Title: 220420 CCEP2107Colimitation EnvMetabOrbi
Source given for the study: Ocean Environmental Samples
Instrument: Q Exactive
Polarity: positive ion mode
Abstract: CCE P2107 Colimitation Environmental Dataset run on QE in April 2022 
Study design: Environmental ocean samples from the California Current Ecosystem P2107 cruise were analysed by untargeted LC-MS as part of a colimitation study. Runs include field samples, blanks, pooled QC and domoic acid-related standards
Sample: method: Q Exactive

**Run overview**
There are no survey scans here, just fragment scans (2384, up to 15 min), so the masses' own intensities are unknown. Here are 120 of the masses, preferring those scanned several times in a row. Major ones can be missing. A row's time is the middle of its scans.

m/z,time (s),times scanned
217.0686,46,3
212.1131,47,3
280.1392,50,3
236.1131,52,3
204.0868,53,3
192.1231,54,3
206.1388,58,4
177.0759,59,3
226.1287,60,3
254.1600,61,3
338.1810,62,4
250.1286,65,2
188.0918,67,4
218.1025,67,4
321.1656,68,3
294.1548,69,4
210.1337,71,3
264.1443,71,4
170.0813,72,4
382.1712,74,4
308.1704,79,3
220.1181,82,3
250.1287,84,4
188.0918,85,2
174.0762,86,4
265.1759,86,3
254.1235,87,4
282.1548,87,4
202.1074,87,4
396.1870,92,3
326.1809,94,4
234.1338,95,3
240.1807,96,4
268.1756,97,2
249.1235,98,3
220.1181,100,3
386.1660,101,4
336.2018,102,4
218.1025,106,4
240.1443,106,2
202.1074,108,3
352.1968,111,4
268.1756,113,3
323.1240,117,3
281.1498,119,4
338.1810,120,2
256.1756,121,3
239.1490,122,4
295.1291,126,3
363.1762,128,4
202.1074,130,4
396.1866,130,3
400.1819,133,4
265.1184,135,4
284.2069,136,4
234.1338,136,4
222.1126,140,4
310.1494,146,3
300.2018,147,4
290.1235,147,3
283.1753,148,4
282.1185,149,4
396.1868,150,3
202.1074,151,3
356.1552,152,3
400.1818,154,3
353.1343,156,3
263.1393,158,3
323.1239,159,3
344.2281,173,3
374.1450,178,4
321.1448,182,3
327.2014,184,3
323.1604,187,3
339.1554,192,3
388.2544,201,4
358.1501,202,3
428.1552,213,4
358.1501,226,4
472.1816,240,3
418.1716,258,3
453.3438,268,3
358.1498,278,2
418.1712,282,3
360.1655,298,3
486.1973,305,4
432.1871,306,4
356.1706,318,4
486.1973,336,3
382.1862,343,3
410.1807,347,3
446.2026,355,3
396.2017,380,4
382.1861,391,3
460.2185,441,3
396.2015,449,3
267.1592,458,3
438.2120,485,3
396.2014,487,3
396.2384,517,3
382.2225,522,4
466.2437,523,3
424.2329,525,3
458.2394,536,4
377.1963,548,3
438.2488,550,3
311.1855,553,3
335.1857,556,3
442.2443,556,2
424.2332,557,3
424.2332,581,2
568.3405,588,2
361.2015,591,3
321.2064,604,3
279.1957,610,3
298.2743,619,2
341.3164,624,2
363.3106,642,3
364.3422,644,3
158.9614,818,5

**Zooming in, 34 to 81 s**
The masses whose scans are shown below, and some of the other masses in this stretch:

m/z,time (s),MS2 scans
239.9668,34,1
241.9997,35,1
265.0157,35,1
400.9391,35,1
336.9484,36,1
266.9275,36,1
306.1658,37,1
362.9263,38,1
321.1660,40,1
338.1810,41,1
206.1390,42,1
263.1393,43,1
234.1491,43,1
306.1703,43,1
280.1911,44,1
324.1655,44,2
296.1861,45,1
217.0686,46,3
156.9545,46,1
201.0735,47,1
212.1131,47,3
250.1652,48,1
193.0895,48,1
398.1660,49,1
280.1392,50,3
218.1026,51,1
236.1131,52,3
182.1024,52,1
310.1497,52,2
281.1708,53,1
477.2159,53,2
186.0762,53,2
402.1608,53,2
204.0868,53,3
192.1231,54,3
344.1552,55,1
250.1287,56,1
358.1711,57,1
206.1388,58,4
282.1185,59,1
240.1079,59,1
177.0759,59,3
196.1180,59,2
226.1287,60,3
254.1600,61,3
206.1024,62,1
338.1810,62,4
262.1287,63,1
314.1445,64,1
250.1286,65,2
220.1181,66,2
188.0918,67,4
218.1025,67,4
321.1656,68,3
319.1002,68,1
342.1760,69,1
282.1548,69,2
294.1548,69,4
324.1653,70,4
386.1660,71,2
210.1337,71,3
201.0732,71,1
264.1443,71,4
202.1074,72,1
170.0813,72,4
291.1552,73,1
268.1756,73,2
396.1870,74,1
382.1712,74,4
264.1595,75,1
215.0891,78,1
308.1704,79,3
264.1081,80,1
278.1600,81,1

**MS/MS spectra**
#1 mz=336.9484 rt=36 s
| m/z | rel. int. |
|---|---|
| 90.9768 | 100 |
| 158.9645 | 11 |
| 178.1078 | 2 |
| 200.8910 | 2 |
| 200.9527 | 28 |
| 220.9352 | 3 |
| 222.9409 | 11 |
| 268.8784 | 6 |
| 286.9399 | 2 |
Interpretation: Likely inorganic or metal-containing ion.

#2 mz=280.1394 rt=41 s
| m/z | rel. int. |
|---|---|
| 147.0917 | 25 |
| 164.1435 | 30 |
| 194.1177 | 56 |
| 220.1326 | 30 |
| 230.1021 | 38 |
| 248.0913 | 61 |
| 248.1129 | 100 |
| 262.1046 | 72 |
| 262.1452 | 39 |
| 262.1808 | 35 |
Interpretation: Ion formula C11H22NO7+; adduct and structure open. A better scan would help confirm this.

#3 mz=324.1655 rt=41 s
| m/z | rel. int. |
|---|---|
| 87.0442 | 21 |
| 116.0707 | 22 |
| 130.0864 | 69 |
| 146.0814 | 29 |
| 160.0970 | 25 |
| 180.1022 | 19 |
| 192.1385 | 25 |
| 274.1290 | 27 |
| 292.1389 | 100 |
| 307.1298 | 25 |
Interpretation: Ion C13H26NO8+, likely [M+H]+ of C13H25NO8; structure open.
Peaks:
m/z 87.0442 C4H7O2+
m/z 116.0707 C5H10NO2+
m/z 130.0864 C6H12NO2+
m/z 146.0814 C6H12NO3+
m/z 160.0970 C7H14NO3+
m/z 180.1022 C10H14NO2+
m/z 192.1385 C12H18NO+
m/z 274.1290 C12H20NO6+
m/z 292.1389 C12H22NO7+ (CH4O lost)

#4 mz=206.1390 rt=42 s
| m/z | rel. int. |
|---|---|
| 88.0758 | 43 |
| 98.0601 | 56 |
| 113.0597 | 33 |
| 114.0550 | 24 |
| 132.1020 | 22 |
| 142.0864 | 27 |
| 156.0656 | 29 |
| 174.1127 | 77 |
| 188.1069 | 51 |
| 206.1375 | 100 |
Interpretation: Ion C9H20NO4+, likely [M+H]+ of C9H19NO4; structure open.
Peaks:
m/z 88.0758 C4H10NO+
m/z 98.0601 C5H8NO+
m/z 113.0597 C6H9O2+
m/z 132.1020 C6H14NO2+ (C3H6O2 lost)
m/z 142.0864 C7H12NO2+
m/z 174.1127 C8H16NO3+ (CH4O lost)
m/z 206.1375 C9H20NO4+ precursor

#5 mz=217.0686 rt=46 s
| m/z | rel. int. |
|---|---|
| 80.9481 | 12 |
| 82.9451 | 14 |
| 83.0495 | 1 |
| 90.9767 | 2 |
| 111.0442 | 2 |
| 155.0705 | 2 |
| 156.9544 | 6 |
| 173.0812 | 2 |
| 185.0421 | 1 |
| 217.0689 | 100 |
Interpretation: Best ion formula, uncertain: C7H14NaO6+. A better scan would help confirm this.

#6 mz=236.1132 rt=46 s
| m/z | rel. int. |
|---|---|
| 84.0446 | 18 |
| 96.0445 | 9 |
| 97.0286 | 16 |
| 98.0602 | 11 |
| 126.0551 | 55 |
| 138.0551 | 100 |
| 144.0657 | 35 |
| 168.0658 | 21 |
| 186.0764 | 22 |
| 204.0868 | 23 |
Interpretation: Likely Methyl 2-acetamido-2-deoxy-glucopyranoside, COC1OC(CO)C(O)C(O)C1NC(C)=O or a close isomer (C9H17NO6, [M+H]+). Likely class: Organooxygen compounds.
Peaks:
m/z 84.0446 C4H6NO+
m/z 96.0445 C5H6NO+
m/z 97.0286 C5H5O2+
m/z 98.0602 C5H8NO+
m/z 126.0551 C6H8NO2+
m/z 138.0551 C7H8NO2+
m/z 144.0657 C6H10NO3+ (C3H8O3 lost)
m/z 168.0658 C8H10NO3+
m/z 186.0764 C8H12NO4+
m/z 204.0868 C8H14NO5+ (CH4O lost)

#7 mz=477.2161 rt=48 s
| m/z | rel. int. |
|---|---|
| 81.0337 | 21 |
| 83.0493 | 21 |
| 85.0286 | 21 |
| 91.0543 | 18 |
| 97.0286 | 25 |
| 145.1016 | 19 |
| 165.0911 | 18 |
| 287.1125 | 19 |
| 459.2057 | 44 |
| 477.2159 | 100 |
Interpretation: Neutral losses: H2O to 459.2057. Fragments with one fitting formula: 165.0911 C10H13O2+, 145.1016 C11H13+, 97.0286 C5H5O2+, 91.0543 C7H7+, 85.0286 C4H5O2+, 83.0493 C5H7O+, 81.0337 C5H5O+. Tentative formulas, best first: C23H33N4O5S+, score 0.13; C17H34N4NaO10+, score 0.11.

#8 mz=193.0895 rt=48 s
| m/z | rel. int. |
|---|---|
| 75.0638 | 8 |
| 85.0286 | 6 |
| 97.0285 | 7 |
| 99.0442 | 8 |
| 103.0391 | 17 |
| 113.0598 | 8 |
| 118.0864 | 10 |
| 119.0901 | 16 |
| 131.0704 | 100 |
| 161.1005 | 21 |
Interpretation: Best ion formula, uncertain: C8H17O3S+. This spectrum alone may not be enough to confirm it.
Peaks:
m/z 85.0286 C4H5O2+
m/z 97.0285 C5H5O2+
m/z 99.0442 C5H7O2+
m/z 103.0391 C4H7O3+ (C4H10S lost)
m/z 113.0598 C6H9O2+
m/z 131.0704 C6H11O3+ (C2H6S lost)

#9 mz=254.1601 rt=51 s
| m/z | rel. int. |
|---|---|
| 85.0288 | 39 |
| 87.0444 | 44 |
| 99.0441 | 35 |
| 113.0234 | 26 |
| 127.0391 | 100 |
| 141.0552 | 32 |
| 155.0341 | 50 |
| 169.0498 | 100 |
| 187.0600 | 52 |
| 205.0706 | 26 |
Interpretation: No annotation.

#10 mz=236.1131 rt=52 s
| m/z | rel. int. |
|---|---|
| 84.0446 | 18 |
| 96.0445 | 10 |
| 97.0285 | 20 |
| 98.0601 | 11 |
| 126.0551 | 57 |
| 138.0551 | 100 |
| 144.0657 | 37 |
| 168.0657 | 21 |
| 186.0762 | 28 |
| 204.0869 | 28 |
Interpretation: Likely Methyl 2-acetamido-2-deoxy-glucopyranoside, COC1OC(CO)C(O)C(O)C1NC(C)=O or a close isomer (C9H17NO6, [M+H]+). Likely class: Organooxygen compounds.
Peaks:
m/z 84.0446 C4H6NO+
m/z 96.0445 C5H6NO+
m/z 97.0285 C5H5O2+
m/z 98.0601 C5H8NO+
m/z 126.0551 C6H8NO2+
m/z 138.0551 C7H8NO2+
m/z 144.0657 C6H10NO3+ (C3H8O3 lost)
m/z 168.0657 C8H10NO3+
m/z 186.0762 C8H12NO4+
m/z 204.0869 C8H14NO5+ (CH4O lost)

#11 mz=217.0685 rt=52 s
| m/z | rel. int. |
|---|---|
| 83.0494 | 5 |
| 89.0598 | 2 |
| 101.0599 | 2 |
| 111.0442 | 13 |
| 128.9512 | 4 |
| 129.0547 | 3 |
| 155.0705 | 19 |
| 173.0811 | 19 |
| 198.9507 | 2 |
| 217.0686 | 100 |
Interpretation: Ion formula C7H14NaO6+; adduct and structure open. A better scan would help confirm this.

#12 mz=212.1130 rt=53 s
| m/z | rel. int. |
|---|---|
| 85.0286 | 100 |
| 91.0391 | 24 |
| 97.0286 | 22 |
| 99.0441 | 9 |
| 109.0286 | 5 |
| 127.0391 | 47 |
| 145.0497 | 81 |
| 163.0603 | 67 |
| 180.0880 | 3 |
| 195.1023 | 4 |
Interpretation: Tentatively Methyl beta-galactoside, COC1OC(CO)C(O)C(O)C1O or a related isomer (C7H14O6, [M+NH4]+). Likely class: Organooxygen compounds.
Peaks:
m/z 85.0286 C4H5O2+
m/z 91.0391 C3H7O3+
m/z 97.0286 C5H5O2+
m/z 99.0441 C5H7O2+
m/z 109.0286 C6H5O2+
m/z 127.0391 C6H7O3+
m/z 145.0497 C6H9O4+
m/z 163.0603 C6H11O5+

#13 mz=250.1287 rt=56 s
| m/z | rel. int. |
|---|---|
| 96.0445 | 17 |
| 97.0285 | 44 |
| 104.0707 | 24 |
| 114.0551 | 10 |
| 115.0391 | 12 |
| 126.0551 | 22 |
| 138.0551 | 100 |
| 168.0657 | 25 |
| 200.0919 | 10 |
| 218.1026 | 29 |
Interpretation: Tentatively COC1OC(CO)C(OC)C(O)C1NC(C)=O or a related isomer (C10H19NO6, [M+H]+). Likely class: Organooxygen compounds.
Peaks:
m/z 96.0445 C5H6NO+
m/z 97.0285 C5H5O2+
m/z 104.0707 C4H10NO2+
m/z 114.0551 C5H8NO2+
m/z 115.0391 C5H7O3+
m/z 126.0551 C6H8NO2+
m/z 138.0551 C7H8NO2+
m/z 168.0657 C8H10NO3+
m/z 200.0919 C9H14NO4+
m/z 218.1026 C9H16NO5+ (CH4O lost)

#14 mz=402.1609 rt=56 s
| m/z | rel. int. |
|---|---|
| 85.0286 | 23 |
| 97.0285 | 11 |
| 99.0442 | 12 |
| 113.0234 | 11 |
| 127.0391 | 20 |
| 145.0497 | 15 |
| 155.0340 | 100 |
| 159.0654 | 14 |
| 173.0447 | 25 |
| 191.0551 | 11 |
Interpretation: Tentatively COC(=O)C1OC(OC)C(O)C(O)C1OC1OC(CO)C(O)C(O)C1O or a related isomer (C14H24O12, [M+NH4]+). Likely class: Organooxygen compounds.
Peaks:
m/z 85.0286 C4H5O2+
m/z 97.0285 C5H5O2+
m/z 99.0442 C5H7O2+
m/z 113.0234 C5H5O3+
m/z 127.0391 C6H7O3+
m/z 145.0497 C6H9O4+
m/z 155.0340 C7H7O4+
m/z 159.0654 C7H11O4+
m/z 173.0447 C7H9O5+
m/z 191.0551 C7H11O6+

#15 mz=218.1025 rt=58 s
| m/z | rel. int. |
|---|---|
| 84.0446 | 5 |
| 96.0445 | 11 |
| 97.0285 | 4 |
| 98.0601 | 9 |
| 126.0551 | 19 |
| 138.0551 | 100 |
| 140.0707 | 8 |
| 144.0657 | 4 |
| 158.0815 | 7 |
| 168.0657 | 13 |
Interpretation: Tentatively COC1C(CO)OC(O)C(NC(C)=O)C1O or a related isomer (C9H17NO6, [M+H-H2O]+). Likely class: Organooxygen compounds.
Peaks:
m/z 84.0446 C4H6NO+
m/z 96.0445 C5H6NO+
m/z 98.0601 C5H8NO+
m/z 126.0551 C6H8NO2+ (C3H8O3 lost)
m/z 138.0551 C7H8NO2+
m/z 140.0707 C7H10NO2+ (C2H6O3 lost)
m/z 158.0815 C7H12NO3+ (C2H4O2 lost)
m/z 168.0657 C8H10NO3+
Possible structures for C9H17NO6 [M+H-H2O]+ (probability):
COC1C(CO)OC(O)C(NC(C)=O)C1O: 0.16
COC1C(O)C(CO)OC(O)C1NC(C)=O: 0.16
COCC1OC(O)C(NC(C)=O)C(O)C1O: 0.09
Methyl 2-acetamido-2-deoxy-glucopyranoside, COC1OC(CO)C(O)C(O)C1NC(C)=O: 0.07
other: 0.52

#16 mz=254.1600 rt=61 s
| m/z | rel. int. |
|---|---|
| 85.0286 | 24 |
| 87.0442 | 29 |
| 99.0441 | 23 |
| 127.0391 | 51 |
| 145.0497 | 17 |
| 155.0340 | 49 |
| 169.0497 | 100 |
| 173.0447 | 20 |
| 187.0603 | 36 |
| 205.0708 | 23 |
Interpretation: Not annotated.

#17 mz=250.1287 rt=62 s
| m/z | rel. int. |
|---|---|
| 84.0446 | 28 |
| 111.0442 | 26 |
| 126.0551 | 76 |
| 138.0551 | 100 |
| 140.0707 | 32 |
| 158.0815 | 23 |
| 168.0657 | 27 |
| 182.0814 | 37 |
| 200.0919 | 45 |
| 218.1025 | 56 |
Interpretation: Tentatively COC1OC(CO)C(OC)C(O)C1NC(C)=O or a related isomer (C10H19NO6, [M+H]+). Likely class: Organooxygen compounds.
Peaks:
m/z 84.0446 C4H6NO+
m/z 111.0442 C6H7O2+
m/z 126.0551 C6H8NO2+
m/z 138.0551 C7H8NO2+
m/z 140.0707 C7H10NO2+
m/z 158.0815 C7H12NO3+ (C3H8O3 lost)
m/z 168.0657 C8H10NO3+
m/z 182.0814 C9H12NO3+
m/z 200.0919 C9H14NO4+
m/z 218.1025 C9H16NO5+ (CH4O lost)

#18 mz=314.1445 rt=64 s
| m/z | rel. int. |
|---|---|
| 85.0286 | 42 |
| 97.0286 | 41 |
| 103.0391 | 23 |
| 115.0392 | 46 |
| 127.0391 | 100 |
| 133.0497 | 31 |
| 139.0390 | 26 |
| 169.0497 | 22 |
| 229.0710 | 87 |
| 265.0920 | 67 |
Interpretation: Tentatively COC(=O)C1(OC)CC(O)C(O)C(C(O)C(O)CO)O1 or a related isomer (C11H20O9, [M+NH4]+). Likely class: Organooxygen compounds.
Peaks:
m/z 85.0286 C4H5O2+
m/z 97.0286 C5H5O2+
m/z 103.0391 C4H7O3+
m/z 115.0392 C5H7O3+
m/z 127.0391 C6H7O3+
m/z 133.0497 C5H9O4+
m/z 139.0390 C7H7O3+
m/z 169.0497 C8H9O4+
m/z 229.0710 C10H13O6+
m/z 265.0920 C10H17O8+
Possible structures for C11H20O9 [M+NH4]+ (probability):
COC(=O)C1(OC)CC(O)C(O)C(C(O)C(O)CO)O1: 0.20
other: 0.80

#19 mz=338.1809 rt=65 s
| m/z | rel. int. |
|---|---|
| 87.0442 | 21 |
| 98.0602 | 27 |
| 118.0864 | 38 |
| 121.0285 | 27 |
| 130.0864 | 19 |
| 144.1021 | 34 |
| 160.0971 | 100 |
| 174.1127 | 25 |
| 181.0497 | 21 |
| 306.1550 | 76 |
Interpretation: Neutral losses: CH4O to 306.1550. Tentative formulas, best first: C14H28NO8+, score 0.80. Under C14H28NO8+: assigned ions: 306.1550 C13H24NO7+, 181.0497 C9H9O4+, 174.1127 C8H16NO3+, 160.0971 C7H14NO3+, 121.0285 C7H5O2+, 87.0442 C4H7O2+.

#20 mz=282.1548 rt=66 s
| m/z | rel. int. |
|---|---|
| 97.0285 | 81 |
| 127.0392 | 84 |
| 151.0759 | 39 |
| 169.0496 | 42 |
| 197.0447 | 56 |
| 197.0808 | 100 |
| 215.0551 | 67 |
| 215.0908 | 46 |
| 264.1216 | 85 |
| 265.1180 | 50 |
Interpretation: Best ion formula, uncertain: C11H24NO7+.
Peaks:
m/z 97.0285 C5H5O2+
m/z 127.0392 C6H7O3+
m/z 151.0759 C9H11O2+
m/z 169.0496 C8H9O4+
m/z 197.0808 C10H13O4+
m/z 215.0908 C10H15O5+

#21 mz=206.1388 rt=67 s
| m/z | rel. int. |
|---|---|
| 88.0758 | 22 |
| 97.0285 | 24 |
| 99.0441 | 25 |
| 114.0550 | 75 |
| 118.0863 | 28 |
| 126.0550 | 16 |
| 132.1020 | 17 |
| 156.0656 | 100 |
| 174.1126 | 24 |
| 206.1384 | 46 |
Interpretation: Ion formula C9H20NO4+; adduct and structure open.
Peaks:
m/z 88.0758 C4H10NO+
m/z 97.0285 C5H5O2+
m/z 99.0441 C5H7O2+
m/z 118.0863 C5H12NO2+ (C4H8O2 lost)
m/z 126.0550 C6H8NO2+
m/z 132.1020 C6H14NO2+ (C3H6O2 lost)
m/z 174.1126 C8H16NO3+ (CH4O lost)
m/z 206.1384 C9H20NO4+ precursor

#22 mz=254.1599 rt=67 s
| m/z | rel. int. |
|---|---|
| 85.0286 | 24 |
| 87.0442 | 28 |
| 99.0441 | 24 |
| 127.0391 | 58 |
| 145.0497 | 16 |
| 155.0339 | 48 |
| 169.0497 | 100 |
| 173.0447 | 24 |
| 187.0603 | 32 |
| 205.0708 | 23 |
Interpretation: No annotation.

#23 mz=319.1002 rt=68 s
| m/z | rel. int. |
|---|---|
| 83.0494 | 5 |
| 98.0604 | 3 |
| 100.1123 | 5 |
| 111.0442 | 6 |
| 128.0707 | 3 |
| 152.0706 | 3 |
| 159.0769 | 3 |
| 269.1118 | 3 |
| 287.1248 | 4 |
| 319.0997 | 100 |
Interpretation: Elutes with scan 18, and the two masses fit one molecule, C11H20O9, as [M+NH4]+ there and [M+Na]+ here. The ion is then C11H20NaO9+.

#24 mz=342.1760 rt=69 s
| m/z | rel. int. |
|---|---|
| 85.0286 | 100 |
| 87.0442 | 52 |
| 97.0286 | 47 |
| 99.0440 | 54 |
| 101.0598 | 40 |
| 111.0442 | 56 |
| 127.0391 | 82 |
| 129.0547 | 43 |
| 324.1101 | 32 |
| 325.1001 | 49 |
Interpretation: Ion C13H28NO9+, likely [M+NH4]+ of C13H24O9; structure open. Likely class: Organooxygen compounds.
Peaks:
m/z 85.0286 C4H5O2+
m/z 87.0442 C4H7O2+
m/z 97.0286 C5H5O2+
m/z 99.0440 C5H7O2+
m/z 101.0598 C5H9O2+
m/z 111.0442 C6H7O2+
m/z 127.0391 C6H7O3+
m/z 129.0547 C6H9O3+

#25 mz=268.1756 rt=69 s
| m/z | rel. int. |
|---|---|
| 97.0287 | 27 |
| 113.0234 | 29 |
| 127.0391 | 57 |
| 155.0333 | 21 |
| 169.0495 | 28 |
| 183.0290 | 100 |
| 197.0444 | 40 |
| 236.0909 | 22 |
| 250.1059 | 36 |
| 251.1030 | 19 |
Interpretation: Best ion formula, uncertain: C11H26NO6+. This spectrum alone may not be enough to confirm it.

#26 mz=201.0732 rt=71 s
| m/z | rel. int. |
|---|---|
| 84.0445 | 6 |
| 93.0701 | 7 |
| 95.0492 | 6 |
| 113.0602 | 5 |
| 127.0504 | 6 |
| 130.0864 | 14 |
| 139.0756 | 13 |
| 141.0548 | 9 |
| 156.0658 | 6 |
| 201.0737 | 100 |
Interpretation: Best ion formula, uncertain: C7H14NaO5+.

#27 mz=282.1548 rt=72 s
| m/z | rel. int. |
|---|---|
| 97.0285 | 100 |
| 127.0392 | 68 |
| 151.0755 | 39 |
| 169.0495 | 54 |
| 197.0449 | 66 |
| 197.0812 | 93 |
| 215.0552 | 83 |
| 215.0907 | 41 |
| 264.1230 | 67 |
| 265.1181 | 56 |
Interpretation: Best ion formula, uncertain: C11H24NO7+.
Peaks:
m/z 97.0285 C5H5O2+
m/z 127.0392 C6H7O3+
m/z 151.0755 C9H11O2+
m/z 169.0495 C8H9O4+
m/z 197.0812 C10H13O4+
m/z 215.0907 C10H15O5+

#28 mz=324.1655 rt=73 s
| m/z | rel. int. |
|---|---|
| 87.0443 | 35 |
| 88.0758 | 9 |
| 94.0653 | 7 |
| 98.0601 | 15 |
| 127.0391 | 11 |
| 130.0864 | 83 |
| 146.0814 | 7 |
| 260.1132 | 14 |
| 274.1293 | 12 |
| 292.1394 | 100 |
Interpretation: Neutral losses: CH4O to 292.1394. Tentative formulas, best first: C13H26NO8+, score 0.88. Under C13H26NO8+: peaks explained: 292.1394 C12H22NO7+, 274.1293 C12H20NO6+, 260.1132 C11H18NO6+, 127.0391 C6H7O3+, 87.0443 C4H7O2+.

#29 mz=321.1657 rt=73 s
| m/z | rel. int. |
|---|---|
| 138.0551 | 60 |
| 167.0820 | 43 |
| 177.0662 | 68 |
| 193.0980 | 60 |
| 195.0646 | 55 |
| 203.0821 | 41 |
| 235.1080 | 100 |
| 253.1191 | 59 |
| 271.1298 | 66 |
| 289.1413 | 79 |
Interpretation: Ion C13H25N2O7+, likely [M+H]+ of C13H24N2O7; structure open.
Peaks:
m/z 138.0551 C7H8NO2+
m/z 167.0820 C8H11N2O2+
m/z 193.0980 C10H13N2O2+
m/z 195.0646 C10H11O4+
m/z 203.0821 C11H11N2O2+
m/z 235.1080 C12H15N2O3+
m/z 253.1191 C12H17N2O4+
m/z 271.1298 C12H19N2O5+

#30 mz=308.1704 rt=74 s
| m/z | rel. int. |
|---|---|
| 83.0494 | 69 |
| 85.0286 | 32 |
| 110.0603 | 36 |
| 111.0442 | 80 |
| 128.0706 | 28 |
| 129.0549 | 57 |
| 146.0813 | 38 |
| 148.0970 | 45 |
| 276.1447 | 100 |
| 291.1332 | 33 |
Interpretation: Best ion formula, uncertain: C13H26NO7+. This spectrum alone may not be enough to confirm it.
Peaks:
m/z 83.0494 C5H7O+
m/z 85.0286 C4H5O2+
m/z 111.0442 C6H7O2+
m/z 129.0549 C6H9O3+
m/z 276.1447 C12H22NO6+ (CH4O lost)

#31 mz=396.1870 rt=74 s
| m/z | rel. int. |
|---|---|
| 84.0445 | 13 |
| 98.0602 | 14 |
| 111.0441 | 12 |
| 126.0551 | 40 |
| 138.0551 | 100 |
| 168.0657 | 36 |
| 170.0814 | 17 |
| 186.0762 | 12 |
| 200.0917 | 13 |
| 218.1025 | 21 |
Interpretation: Tentatively COC1OC(C)C(OC2OC(CO)C(O)C(OC)C2NC(C)=O)C(O)C1O or a related isomer (C16H29NO10, [M+H]+). Likely class: Organooxygen compounds.
Peaks:
m/z 84.0445 C4H6NO+
m/z 98.0602 C5H8NO+
m/z 111.0441 C6H7O2+
m/z 126.0551 C6H8NO2+
m/z 138.0551 C7H8NO2+
m/z 168.0657 C8H10NO3+
m/z 170.0814 C8H12NO3+
m/z 186.0762 C8H12NO4+
m/z 200.0917 C9H14NO4+
m/z 218.1025 C9H16NO5+

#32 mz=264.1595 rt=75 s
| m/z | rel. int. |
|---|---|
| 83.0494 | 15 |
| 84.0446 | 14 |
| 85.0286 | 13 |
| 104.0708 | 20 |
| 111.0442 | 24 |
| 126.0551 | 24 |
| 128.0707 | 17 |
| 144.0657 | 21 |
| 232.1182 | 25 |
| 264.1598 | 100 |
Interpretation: Ion formula C15H22NO3+; adduct and structure open.
Peaks:
m/z 83.0494 C5H7O+
m/z 84.0446 C4H6NO+
m/z 85.0286 C4H5O2+
m/z 104.0708 C4H10NO2+
m/z 111.0442 C6H7O2+
m/z 126.0551 C6H8NO2+
m/z 128.0707 C6H10NO2+
m/z 144.0657 C6H10NO3+
m/z 264.1598 C15H22NO3+ precursor

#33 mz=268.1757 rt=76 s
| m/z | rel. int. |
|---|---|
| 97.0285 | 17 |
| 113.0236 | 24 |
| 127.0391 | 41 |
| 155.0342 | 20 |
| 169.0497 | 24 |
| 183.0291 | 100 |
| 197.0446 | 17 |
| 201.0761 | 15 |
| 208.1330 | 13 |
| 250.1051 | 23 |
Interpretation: Best ion formula, uncertain: C11H26NO6+. This spectrum alone may not be enough to confirm it.

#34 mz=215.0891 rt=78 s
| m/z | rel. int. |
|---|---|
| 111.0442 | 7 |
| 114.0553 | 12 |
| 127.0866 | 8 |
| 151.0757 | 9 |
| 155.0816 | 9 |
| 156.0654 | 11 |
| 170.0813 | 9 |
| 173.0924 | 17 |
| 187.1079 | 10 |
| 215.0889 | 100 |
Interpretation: Best ion formula, uncertain: C8H16NaO5+. A better scan would help confirm this.

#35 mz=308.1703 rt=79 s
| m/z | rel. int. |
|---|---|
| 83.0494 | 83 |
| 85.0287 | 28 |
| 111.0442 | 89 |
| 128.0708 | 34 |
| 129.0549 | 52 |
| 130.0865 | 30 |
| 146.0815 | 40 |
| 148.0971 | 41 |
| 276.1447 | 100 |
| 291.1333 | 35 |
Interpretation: Neutral losses: CH4O to 276.1447. Tentative formulas, best first: C13H26NO7+, score 0.85. Under C13H26NO7+: assigned ions: 276.1447 C12H22NO6+, 129.0549 C6H9O3+, 111.0442 C6H7O2+, 85.0287 C4H5O2+, 83.0494 C5H7O+.

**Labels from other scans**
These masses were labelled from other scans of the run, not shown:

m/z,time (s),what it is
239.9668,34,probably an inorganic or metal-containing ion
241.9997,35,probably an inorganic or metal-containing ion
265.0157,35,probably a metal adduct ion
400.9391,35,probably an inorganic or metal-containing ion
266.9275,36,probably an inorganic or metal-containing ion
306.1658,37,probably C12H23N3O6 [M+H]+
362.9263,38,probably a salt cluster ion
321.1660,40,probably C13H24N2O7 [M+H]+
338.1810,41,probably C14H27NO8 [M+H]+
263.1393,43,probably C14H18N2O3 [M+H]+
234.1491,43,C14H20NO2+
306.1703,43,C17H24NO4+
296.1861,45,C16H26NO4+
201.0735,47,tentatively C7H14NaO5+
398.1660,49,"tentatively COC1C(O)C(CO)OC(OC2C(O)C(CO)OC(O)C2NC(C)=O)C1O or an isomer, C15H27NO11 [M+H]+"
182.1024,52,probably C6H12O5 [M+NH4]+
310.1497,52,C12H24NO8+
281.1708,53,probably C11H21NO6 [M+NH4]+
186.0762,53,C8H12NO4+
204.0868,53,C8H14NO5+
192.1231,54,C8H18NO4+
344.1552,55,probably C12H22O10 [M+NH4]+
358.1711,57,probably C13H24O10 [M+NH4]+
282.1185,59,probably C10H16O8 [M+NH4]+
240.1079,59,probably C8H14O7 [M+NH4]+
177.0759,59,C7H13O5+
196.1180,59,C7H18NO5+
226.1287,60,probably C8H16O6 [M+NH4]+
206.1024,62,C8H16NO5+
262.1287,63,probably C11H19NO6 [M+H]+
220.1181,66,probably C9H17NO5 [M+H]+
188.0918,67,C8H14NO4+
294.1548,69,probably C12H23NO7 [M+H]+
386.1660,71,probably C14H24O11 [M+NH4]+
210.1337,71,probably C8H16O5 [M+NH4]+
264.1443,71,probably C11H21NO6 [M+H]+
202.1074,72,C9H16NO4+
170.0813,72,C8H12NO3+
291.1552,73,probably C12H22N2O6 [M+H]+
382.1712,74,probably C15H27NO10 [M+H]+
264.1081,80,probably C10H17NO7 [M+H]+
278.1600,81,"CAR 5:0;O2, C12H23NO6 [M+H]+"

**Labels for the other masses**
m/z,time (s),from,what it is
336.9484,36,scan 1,probably an inorganic or metal-containing ion
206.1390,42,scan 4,probably C9H19NO4 [M+H]+
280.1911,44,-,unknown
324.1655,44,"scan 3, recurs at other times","probably C13H25NO8 [M+H]+ (perhaps background, or a peak's tail)"
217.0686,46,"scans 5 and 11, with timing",probably [M+Na]+ of the molecule that gives 212.1131 (tentatively Methyl beta-galactoside or an isomer)
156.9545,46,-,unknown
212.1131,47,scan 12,"tentatively Methyl beta-galactoside or an isomer, C7H14O6 [M+NH4]+"
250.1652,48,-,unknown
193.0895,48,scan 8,tentatively C8H17O3S+
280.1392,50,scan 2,probably C11H22NO7+
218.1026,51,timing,probably [M+H-H2O]+ of the molecule that gives 236.1131 (likely Methyl 2-acetamido-2-deoxy-glucopyranoside or an isomer)
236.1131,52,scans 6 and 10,"likely Methyl 2-acetamido-2-deoxy-glucopyranoside or an isomer, C9H17NO6 [M+H]+"
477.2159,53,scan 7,unknown
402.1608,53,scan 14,"tentatively COC(=O)C1OC(OC)C(O)C(O)C1OC1OC(CO)C(O)C(O)C1O or an isomer, C14H24O12 [M+NH4]+"
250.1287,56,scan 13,"tentatively COC1OC(CO)C(OC)C(O)C1NC(C)=O or an isomer, C10H19NO6 [M+H]+"
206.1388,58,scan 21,C9H20NO4+
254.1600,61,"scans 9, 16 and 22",unknown
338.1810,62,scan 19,unknown
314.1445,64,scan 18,"tentatively COC(=O)C1(OC)CC(O)C(O)C(C(O)C(O)CO)O1 or an isomer, C11H20O9 [M+NH4]+"
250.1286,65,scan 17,"tentatively COC1OC(CO)C(OC)C(O)C1NC(C)=O or an isomer, C10H19NO6 [M+H]+"
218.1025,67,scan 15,"tentatively COC1C(CO)OC(O)C(NC(C)=O)C1O or an isomer, C9H17NO6 [M+H-H2O]+"
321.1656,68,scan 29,probably C13H24N2O7 [M+H]+
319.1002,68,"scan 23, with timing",probably [M+Na]+ of the molecule that gives 314.1445 (tentatively COC(=O)C1(OC)CC(O)C(O)C(C(O)C(O)CO)O1 or an isomer)
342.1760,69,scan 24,probably C13H24O9 [M+NH4]+
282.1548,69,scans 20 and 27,tentatively C11H24NO7+
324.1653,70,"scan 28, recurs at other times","unknown (perhaps background, or a peak's tail)"
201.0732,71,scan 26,tentatively C7H14NaO5+
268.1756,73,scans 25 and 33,tentatively C11H26NO6+
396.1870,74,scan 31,"tentatively COC1OC(C)C(OC2OC(CO)C(O)C(OC)C2NC(C)=O)C(O)C1O or an isomer, C16H29NO10 [M+H]+"
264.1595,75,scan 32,C15H22NO3+
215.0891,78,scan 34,tentatively C8H16NaO5+
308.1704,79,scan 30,tentatively C13H26NO7+

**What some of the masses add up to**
- At 47 s, 2 masses probably come from one molecule, tentatively Methyl beta-galactoside or an isomer (C7H14O6): 212.1131 [M+NH4]+ and 217.0686 [M+Na]+.
- At 52 s, 2 masses probably come from one molecule, likely Methyl 2-acetamido-2-deoxy-glucopyranoside or an isomer (C9H17NO6): 236.1131 [M+H]+ and 218.1026 [M+H-H2O]+.
- At 64 s, 2 masses probably come from one molecule, tentatively COC(=O)C1(OC)CC(O)C(O)C(C(O)C(O)CO)O1 or an isomer (C11H20O9): 314.1445 [M+NH4]+ and 319.1002 [M+Na]+.